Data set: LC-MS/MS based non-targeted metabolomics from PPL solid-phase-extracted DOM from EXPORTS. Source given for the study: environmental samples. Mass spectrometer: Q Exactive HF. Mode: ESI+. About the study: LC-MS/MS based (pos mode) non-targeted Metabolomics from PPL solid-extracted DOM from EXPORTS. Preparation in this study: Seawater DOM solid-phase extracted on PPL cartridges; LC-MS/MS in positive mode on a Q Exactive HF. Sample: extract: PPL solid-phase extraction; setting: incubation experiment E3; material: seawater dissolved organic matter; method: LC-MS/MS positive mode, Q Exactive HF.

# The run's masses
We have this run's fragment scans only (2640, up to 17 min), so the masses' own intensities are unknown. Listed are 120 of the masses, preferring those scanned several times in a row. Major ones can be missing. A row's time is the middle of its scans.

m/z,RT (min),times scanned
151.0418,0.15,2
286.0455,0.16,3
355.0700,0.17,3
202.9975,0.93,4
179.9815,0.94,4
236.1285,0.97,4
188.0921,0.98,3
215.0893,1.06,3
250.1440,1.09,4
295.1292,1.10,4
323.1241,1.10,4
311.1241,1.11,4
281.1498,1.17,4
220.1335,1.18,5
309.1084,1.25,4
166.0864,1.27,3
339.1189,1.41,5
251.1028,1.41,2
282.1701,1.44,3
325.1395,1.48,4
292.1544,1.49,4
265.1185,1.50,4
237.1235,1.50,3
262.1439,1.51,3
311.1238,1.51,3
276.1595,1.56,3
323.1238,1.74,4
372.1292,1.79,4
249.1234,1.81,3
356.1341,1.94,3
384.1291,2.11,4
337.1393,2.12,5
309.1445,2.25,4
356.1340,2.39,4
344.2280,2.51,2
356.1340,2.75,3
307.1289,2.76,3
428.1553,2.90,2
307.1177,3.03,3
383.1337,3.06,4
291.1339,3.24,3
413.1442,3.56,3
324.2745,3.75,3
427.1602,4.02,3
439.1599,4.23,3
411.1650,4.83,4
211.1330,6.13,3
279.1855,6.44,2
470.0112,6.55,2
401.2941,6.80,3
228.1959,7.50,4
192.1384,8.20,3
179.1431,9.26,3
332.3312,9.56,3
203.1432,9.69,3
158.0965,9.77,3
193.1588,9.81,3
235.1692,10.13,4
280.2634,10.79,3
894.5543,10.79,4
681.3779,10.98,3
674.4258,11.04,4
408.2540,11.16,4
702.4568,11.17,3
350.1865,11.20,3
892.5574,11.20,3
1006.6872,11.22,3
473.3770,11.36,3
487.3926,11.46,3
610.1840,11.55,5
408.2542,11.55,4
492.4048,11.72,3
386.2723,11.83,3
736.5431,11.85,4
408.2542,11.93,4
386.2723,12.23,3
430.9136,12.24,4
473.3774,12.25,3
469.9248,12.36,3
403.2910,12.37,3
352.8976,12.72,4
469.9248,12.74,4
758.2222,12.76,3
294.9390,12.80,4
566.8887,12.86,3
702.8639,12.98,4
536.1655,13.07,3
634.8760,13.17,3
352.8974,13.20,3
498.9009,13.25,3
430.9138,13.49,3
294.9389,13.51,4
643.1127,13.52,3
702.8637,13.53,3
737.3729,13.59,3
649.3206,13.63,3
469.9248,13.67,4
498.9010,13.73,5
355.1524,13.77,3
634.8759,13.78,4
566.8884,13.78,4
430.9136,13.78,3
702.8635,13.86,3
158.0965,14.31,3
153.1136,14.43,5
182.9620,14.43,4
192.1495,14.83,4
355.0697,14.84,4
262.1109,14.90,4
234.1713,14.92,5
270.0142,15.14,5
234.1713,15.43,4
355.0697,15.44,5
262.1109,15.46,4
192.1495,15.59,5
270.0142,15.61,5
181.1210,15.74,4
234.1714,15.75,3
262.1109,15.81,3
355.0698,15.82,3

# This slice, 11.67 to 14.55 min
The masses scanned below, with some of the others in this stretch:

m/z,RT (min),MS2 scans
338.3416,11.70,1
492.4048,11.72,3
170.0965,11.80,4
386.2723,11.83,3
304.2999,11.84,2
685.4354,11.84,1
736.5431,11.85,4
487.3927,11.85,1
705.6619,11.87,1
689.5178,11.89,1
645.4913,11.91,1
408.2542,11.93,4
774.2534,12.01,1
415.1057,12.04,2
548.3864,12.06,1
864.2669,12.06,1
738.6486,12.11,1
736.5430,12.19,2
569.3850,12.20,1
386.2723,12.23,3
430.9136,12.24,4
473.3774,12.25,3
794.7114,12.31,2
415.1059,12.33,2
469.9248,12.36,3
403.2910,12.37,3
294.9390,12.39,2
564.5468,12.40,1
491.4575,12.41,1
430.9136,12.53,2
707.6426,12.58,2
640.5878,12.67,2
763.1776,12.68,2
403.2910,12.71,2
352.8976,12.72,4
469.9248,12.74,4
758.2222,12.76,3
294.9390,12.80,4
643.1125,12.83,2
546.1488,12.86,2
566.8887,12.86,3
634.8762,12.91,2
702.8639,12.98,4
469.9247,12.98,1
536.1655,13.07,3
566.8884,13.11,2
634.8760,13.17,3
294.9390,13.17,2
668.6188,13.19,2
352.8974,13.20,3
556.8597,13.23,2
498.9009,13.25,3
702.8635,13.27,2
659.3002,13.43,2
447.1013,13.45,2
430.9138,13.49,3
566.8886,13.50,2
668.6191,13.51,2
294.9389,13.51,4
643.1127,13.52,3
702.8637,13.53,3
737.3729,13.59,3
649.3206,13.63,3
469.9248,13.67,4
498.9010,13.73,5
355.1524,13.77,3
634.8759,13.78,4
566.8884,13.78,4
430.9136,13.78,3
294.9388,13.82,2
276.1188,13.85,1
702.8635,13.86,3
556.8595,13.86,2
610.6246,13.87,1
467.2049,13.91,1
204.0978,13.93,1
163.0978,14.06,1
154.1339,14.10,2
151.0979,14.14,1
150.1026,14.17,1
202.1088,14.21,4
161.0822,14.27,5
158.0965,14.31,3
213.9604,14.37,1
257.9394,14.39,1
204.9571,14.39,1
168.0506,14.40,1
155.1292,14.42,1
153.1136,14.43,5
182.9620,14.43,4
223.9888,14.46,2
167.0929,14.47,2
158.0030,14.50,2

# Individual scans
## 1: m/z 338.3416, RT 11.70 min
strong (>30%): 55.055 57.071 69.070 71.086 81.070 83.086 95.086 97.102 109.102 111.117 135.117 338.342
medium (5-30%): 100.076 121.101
Ion C22H44NO+, likely [M+H]+ of C22H43NO; structure open. Estimated probability 0.94. Class: Fatty Acyls.
Fragment ions:
  55.055: C4H7+
  57.071: C4H9+
  69.070: C5H9+
  71.086: C5H11+
  81.070: C6H9+
  83.086: C6H11+
  95.086: C7H11+
  97.102: C7H13+
  100.076: C5H10NO+
  109.102: C8H13+
  111.117: C8H15+
  121.101: C9H13+
  135.117: C10H15+
  338.342: precursor

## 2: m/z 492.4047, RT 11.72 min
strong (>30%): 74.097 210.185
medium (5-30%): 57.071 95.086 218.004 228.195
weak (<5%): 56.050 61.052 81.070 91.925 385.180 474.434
Tentative composition C30H54NO4+. This scan alone may not settle the call. Estimated probability 0.72.
Fragment ions:
  57.071: C4H9+
  95.086: C7H11+
  210.185: C13H24NO+
  228.195: C13H26NO2+

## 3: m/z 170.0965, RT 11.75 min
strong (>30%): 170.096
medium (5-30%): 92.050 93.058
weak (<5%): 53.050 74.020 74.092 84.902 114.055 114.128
Tentative composition C12H12N+. This spectrum alone may not be enough to confirm it. Estimated probability 0.74.
Fragment ions:
  92.050: C6H6N+ loss of C6H6
  93.058: C6H7N+•
  170.096: precursor

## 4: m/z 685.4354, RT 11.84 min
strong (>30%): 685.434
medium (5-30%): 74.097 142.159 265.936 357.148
Ion formula C42H63NaO4P+; adduct and structure open. Another ion of the same compound would help confirm this.

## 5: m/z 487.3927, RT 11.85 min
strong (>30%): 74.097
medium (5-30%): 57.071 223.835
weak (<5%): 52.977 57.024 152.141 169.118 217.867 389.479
Small ions: 74.097 C4H12N+, 57.071 C4H9+. Tentative formulas, best first: C27H55N2O3S+ 0.21. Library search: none.

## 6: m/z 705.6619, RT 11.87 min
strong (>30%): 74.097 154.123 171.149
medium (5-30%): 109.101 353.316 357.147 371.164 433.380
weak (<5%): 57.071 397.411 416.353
Small ions: 171.149 C9H19N2O+, 154.123 C9H16NO+, 109.101 C8H13+, 74.097 C4H12N+. Tentative formulas, best first: C43H85N4O3+ 0.18. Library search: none.

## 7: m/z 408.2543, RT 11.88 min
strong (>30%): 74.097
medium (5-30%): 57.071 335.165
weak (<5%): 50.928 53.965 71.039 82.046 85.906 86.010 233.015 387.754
Small ions: 74.097 C4H12N+. Tentative formulas, best first: C26H34NO3+ 0.23. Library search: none.

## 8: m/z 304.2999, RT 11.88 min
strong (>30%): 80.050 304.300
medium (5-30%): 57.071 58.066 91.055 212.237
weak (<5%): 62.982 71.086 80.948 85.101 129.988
[M]+ of C21H38N; probably Benzododecinium, CCCCCCCCCCCC[N+](C)(C)Cc1ccccc1 or a near isomer. Estimated probability 0.71.
Fragment ions:
  57.071: C4H9+
  58.066: C3H8N+
  71.086: C5H11+
  80.050: C5H6N+
  91.055: C7H7+
  212.237: C14H30N+ loss of C7H8
  304.300: precursor

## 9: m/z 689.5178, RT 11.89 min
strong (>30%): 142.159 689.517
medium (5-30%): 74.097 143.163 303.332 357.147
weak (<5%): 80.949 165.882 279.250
Ion formula C36H74NaO10+; adduct and structure open. Another ion of the same compound would help confirm this.

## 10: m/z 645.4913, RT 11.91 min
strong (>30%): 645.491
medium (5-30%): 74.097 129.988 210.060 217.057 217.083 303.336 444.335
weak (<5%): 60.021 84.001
Ion formula C34H70NaO9+; adduct and structure open. Another ion of the same compound would help confirm this.

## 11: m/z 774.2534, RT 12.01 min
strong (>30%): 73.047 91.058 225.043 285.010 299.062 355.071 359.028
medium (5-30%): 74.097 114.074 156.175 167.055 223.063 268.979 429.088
Likely siloxane background ion. Estimated probability 0.95.

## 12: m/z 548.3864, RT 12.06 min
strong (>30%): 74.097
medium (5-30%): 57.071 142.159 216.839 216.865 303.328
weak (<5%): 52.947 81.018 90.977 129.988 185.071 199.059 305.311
Small ions: 142.159 C9H20N+, 74.097 C4H12N+. Formula: undetermined. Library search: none.

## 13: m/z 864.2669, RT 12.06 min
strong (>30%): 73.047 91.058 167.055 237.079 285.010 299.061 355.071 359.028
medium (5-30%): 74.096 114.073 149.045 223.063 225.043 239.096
Likely siloxane background ion. Estimated probability 0.95.

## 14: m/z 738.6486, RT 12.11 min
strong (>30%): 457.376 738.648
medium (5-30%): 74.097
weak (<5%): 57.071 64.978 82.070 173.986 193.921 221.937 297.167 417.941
Small ions: 74.097 C4H12N+, 57.071 C4H9+. Formula: undetermined. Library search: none.

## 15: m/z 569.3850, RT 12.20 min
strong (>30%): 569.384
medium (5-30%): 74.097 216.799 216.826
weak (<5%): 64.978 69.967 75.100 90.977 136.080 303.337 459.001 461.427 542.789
Tentative composition C30H58NaO6S+. Another ion of the same compound would help confirm this.

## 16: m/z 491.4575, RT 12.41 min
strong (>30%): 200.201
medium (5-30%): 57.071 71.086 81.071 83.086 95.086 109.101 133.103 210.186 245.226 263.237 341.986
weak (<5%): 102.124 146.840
Precursor ion composition C31H59N2O2+; no structure assigned.
Fragment ions:
  57.071: C4H9+
  71.086: C5H11+
  81.071: C6H9+
  83.086: C6H11+
  95.086: C7H11+
  109.101: C8H13+
  200.201: C12H26NO+
  210.186: C13H24NO+
  245.226: C18H29+
  263.237: C18H31O+

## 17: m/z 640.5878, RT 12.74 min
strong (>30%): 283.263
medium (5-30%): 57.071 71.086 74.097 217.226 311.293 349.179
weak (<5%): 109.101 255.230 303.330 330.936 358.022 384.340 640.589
Ion formula C39H78NO5+; adduct and structure open. Estimated probability 0.90.
Fragment ions:
  57.071: C4H9+
  71.086: C5H11+
  283.263: C18H35O2+
  640.589: precursor

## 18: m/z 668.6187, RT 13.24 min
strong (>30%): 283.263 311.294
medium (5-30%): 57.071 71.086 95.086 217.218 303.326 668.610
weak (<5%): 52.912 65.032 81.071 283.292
Tentative composition C41H82NO5+.
Fragment ions:
  57.071: C4H9+
  71.086: C5H11+
  81.071: C6H9+
  95.086: C7H11+
  217.218: C13H29O2+
  283.263: C18H35O2+
  311.294: C20H39O2+

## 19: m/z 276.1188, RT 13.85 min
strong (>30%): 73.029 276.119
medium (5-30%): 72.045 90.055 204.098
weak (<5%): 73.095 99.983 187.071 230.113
Ion formula C10H18N3O6+; adduct and structure open. Estimated probability 0.96.
Fragment ions:
  72.045: C3H6NO+
  73.029: C3H5O2+
  90.055: C3H8NO2+
  187.071: C7H11N2O4+ loss of C3H7NO2
  204.098: C7H14N3O4+ loss of C3H4O2
  276.119: precursor

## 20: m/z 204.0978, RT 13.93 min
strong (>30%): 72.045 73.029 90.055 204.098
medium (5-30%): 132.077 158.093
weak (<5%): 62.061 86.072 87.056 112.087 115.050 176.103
Tentative composition C7H14N3O4+. Estimated probability 0.82.
Fragment ions:
  72.045: C3H6NO+
  73.029: C3H5O2+
  86.072: C3H8N3+
  90.055: C3H8NO2+
  112.087: C5H10N3+ loss of C2H4O4
  132.077: C4H10N3O2+ loss of C3H4O2
  158.093: C6H12N3O2+ loss of CH2O2
  204.098: precursor

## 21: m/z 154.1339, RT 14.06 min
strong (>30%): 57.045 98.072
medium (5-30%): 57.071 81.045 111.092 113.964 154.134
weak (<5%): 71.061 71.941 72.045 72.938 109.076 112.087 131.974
Ion C8H16N3+, likely [M+H]+ of C8H15N3; structure open. Estimated probability 0.93.
Fragment ions:
  57.045: C2H5N2+ loss of C6H11N
  57.071: C4H9+ loss of C4H7N3
  81.045: C4H5N2+ loss of C4H11N
  98.072: C4H8N3+ loss of C4H8
  111.092: C6H11N2+ loss of C2H5N
  112.087: C5H10N3+ loss of C3H6
  154.134: precursor

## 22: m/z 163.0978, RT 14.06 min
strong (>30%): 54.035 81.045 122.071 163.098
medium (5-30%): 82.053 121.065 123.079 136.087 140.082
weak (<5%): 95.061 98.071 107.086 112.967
Ion formula C8H11N4+; adduct and structure open. Estimated probability 1.00.
Fragment ions:
  54.035: C3H4N+
  81.045: C4H5N2+ loss of C4H6N2
  95.061: C5H7N2+ loss of C3H4N2
  122.071: C6H8N3+ loss of C2H3N
  136.087: C7H10N3+ loss of HCN
  163.098: precursor

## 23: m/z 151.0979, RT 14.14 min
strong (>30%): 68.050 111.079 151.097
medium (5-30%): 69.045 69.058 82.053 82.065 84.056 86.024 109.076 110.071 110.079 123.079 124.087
Ion formula C7H11N4+; adduct and structure open. Estimated probability 0.99.
Fragment ions:
  68.050: C4H6N+ loss of C3H5N3
  69.045: C3H5N2+ loss of C4H6N2
  82.065: C5H8N+ loss of C2H3N3
  84.056: C3H6N3+ loss of C4H5N
  109.076: C6H9N2+ loss of CH2N2
  110.071: C5H8N3+ loss of C2H3N
  124.087: C6H10N3+ loss of HCN
  151.097: precursor

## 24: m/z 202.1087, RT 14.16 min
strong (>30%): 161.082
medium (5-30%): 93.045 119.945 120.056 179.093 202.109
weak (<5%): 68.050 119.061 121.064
Ion formula C10H12N5+; adduct and structure open. Estimated probability 0.99.
Fragment ions:
  93.045: C5H5N2+
  120.056: C6H6N3+ loss of C4H6N2
  161.082: C8H9N4+ loss of C2H3N
  202.109: precursor

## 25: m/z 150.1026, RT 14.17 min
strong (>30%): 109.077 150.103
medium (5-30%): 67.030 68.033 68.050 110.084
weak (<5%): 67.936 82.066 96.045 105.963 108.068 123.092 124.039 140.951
Ion formula C8H12N3+; adduct and structure open. Estimated probability 0.99.
Fragment ions:
  67.030: C3H3N2+ loss of C5H9N
  68.050: C4H6N+ loss of C4H6N2
  109.077: C6H9N2+ loss of C2H3N
  123.092: C7H11N2+ loss of HCN
  150.103: precursor

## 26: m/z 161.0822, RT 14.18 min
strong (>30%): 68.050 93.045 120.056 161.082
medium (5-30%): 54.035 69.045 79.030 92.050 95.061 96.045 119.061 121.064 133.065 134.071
Ion formula C8H9N4+; adduct and structure open. Estimated probability 1.00.
Fragment ions:
  54.035: C3H4N+
  68.050: C4H6N+ loss of C4H3N3
  69.045: C3H5N2+ loss of C5H4N2
  79.030: C4H3N2+ loss of C4H6N2
  92.050: C6H6N+ loss of C2H3N3
  93.045: C5H5N2+ loss of C3H4N2
  95.061: C5H7N2+ loss of C3H2N2
  119.061: C7H7N2+ loss of CH2N2
  120.056: C6H6N3+ loss of C2H3N
  121.064: C6H7N3+•
  133.065: C7H7N3+•
  134.071: C7H8N3+ loss of HCN
  161.082: precursor

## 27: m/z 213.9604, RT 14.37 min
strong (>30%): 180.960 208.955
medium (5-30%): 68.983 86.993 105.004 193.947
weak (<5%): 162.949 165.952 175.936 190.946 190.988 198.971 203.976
Likely inorganic or metal-containing ion. Estimated probability 0.80.

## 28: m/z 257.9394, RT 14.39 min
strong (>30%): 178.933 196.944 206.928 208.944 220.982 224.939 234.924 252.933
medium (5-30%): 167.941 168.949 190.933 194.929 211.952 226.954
Likely inorganic or metal-containing ion. Estimated probability 0.80.

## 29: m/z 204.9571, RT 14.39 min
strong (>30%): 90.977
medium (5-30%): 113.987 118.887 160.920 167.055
Likely inorganic or metal-containing ion. Estimated probability 0.65.

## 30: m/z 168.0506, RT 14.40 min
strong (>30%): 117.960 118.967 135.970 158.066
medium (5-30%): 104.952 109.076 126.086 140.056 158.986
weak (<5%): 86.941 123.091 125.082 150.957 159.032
Mass differences fit CO to 140.056. Formula: undetermined. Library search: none.

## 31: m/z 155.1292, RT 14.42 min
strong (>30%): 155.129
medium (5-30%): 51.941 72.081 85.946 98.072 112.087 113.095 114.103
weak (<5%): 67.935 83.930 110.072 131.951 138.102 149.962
Ion formula C7H15N4+; adduct and structure open. Estimated probability 0.99.
Fragment ions:
  72.081: C4H10N+ loss of C3H5N3
  98.072: C4H8N3+ loss of C3H7N
  110.072: C5H8N3+ loss of C2H7N
  112.087: C5H10N3+ loss of C2H5N
  114.103: C5H12N3+ loss of C2H3N
  138.102: C7H12N3+ loss of NH3
  155.129: precursor

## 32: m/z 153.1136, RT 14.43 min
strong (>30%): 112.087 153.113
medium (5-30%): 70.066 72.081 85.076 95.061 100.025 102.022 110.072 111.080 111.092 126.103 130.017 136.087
Ion formula C7H13N4+; adduct and structure open. Estimated probability 0.99.
Fragment ions:
  70.066: C4H8N+ loss of C3H5N3
  72.081: C4H10N+ loss of C3H3N3
  85.076: C4H9N2+ loss of C3H4N2
  95.061: C5H7N2+ loss of C2H6N2
  110.072: C5H8N3+ loss of C2H5N
  111.092: C6H11N2+ loss of CH2N2
  112.087: C5H10N3+ loss of C2H3N
  126.103: C6H12N3+ loss of HCN
  136.087: C7H10N3+ loss of NH3
  153.113: precursor

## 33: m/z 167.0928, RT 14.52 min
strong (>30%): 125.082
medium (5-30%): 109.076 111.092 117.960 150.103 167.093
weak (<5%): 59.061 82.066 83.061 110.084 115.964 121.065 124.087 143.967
Ion C7H11N4O+, likely [M+H]+ of C7H10N4O; structure open. Estimated probability 0.91. Class: Organonitrogen compounds.
Ranked candidates for C7H10N4O [M+H]+:
  CC(=O)Nc1nc(C)nc(C)n1 (in silico), p=0.06
  CC(=O)Nc1nnc(C)c(C)n1 (in silico), p=0.05
  N-[6-(methylamino)pyrimidin-4-yl]acetamide, CNc1cc(NC(C)=O)ncn1, p=0.04
  none of these, p=0.85
Fragment ions:
  59.061: C2H7N2+
  82.066: C5H8N+ loss of C2H3N3O
  83.061: C4H7N2+ loss of C3H4N2O
  109.076: C6H9N2+ loss of CH2N2O
  111.092: C6H11N2+ loss of CN2O
  124.087: C6H10N3+ loss of HNCO
  125.082: C5H9N4+ loss of C2H2O
  167.093: precursor

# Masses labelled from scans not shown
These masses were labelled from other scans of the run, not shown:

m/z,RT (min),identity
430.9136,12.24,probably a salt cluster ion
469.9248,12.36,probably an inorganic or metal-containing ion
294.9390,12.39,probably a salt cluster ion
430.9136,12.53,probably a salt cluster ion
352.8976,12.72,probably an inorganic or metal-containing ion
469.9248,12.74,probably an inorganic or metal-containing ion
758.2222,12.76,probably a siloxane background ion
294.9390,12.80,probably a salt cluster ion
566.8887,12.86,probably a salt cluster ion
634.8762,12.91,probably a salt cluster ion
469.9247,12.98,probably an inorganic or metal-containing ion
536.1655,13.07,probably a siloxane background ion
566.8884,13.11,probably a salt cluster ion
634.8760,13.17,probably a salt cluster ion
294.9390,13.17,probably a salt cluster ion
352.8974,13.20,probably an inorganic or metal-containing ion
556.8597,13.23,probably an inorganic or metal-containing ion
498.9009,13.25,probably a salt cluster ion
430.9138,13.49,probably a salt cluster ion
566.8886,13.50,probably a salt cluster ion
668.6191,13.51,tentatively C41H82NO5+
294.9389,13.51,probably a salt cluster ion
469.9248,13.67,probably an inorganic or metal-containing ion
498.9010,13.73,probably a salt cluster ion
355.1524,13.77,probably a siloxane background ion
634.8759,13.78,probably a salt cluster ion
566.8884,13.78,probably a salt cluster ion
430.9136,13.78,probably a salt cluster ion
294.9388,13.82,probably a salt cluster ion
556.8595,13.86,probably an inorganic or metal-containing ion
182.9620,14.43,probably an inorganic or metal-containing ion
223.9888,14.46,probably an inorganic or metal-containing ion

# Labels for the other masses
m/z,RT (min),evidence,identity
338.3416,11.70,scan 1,probably C22H43NO [M+H]+
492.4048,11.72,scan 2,tentatively C30H54NO4+
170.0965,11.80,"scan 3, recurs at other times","tentatively C12H12N+ (perhaps background, or a peak's tail)"
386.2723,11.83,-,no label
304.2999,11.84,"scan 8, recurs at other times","likely Benzododecinium or an isomer, C21H38N [M]+, usually a lab contaminant (perhaps background, or a peak's tail)"
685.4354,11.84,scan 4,probably C42H63NaO4P+
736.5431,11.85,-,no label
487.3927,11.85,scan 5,no label
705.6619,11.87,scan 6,no label
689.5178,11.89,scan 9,probably C36H74NaO10+
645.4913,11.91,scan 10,probably C34H70NaO9+
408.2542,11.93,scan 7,no label
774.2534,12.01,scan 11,probably a siloxane background ion
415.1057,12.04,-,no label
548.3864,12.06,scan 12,no label
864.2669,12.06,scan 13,probably a siloxane background ion
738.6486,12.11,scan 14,no label
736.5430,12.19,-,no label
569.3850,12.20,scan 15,tentatively C30H58NaO6S+
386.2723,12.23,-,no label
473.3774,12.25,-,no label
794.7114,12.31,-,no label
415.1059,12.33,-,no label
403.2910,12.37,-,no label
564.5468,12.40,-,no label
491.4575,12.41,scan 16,C31H59N2O2+
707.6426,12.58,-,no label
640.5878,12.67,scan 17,C39H78NO5+
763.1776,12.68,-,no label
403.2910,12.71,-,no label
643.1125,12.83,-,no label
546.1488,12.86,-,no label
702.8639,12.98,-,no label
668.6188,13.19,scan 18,tentatively C41H82NO5+
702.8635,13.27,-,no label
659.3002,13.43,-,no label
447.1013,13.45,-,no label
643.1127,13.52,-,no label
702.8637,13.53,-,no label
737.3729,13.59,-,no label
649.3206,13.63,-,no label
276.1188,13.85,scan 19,C10H18N3O6+
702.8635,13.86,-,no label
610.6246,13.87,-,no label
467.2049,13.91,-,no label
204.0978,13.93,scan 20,tentatively C7H14N3O4+
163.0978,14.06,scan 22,C8H11N4+
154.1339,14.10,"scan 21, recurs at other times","probably C8H15N3 [M+H]+ (perhaps background, or a peak's tail)"
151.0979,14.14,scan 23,C7H11N4+
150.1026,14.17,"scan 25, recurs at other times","C8H12N3+ (perhaps background, or a peak's tail)"
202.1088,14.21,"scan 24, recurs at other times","C10H12N5+ (perhaps background, or a peak's tail)"
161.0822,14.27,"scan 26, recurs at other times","C8H9N4+ (perhaps background, or a peak's tail)"
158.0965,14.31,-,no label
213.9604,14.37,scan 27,probably an inorganic or metal-containing ion
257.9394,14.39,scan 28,probably an inorganic or metal-containing ion
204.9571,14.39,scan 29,probably an inorganic or metal-containing ion
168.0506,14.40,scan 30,no label
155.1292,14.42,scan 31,C7H15N4+
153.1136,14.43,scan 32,C7H13N4+
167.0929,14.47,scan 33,probably C7H10N4O [M+H]+
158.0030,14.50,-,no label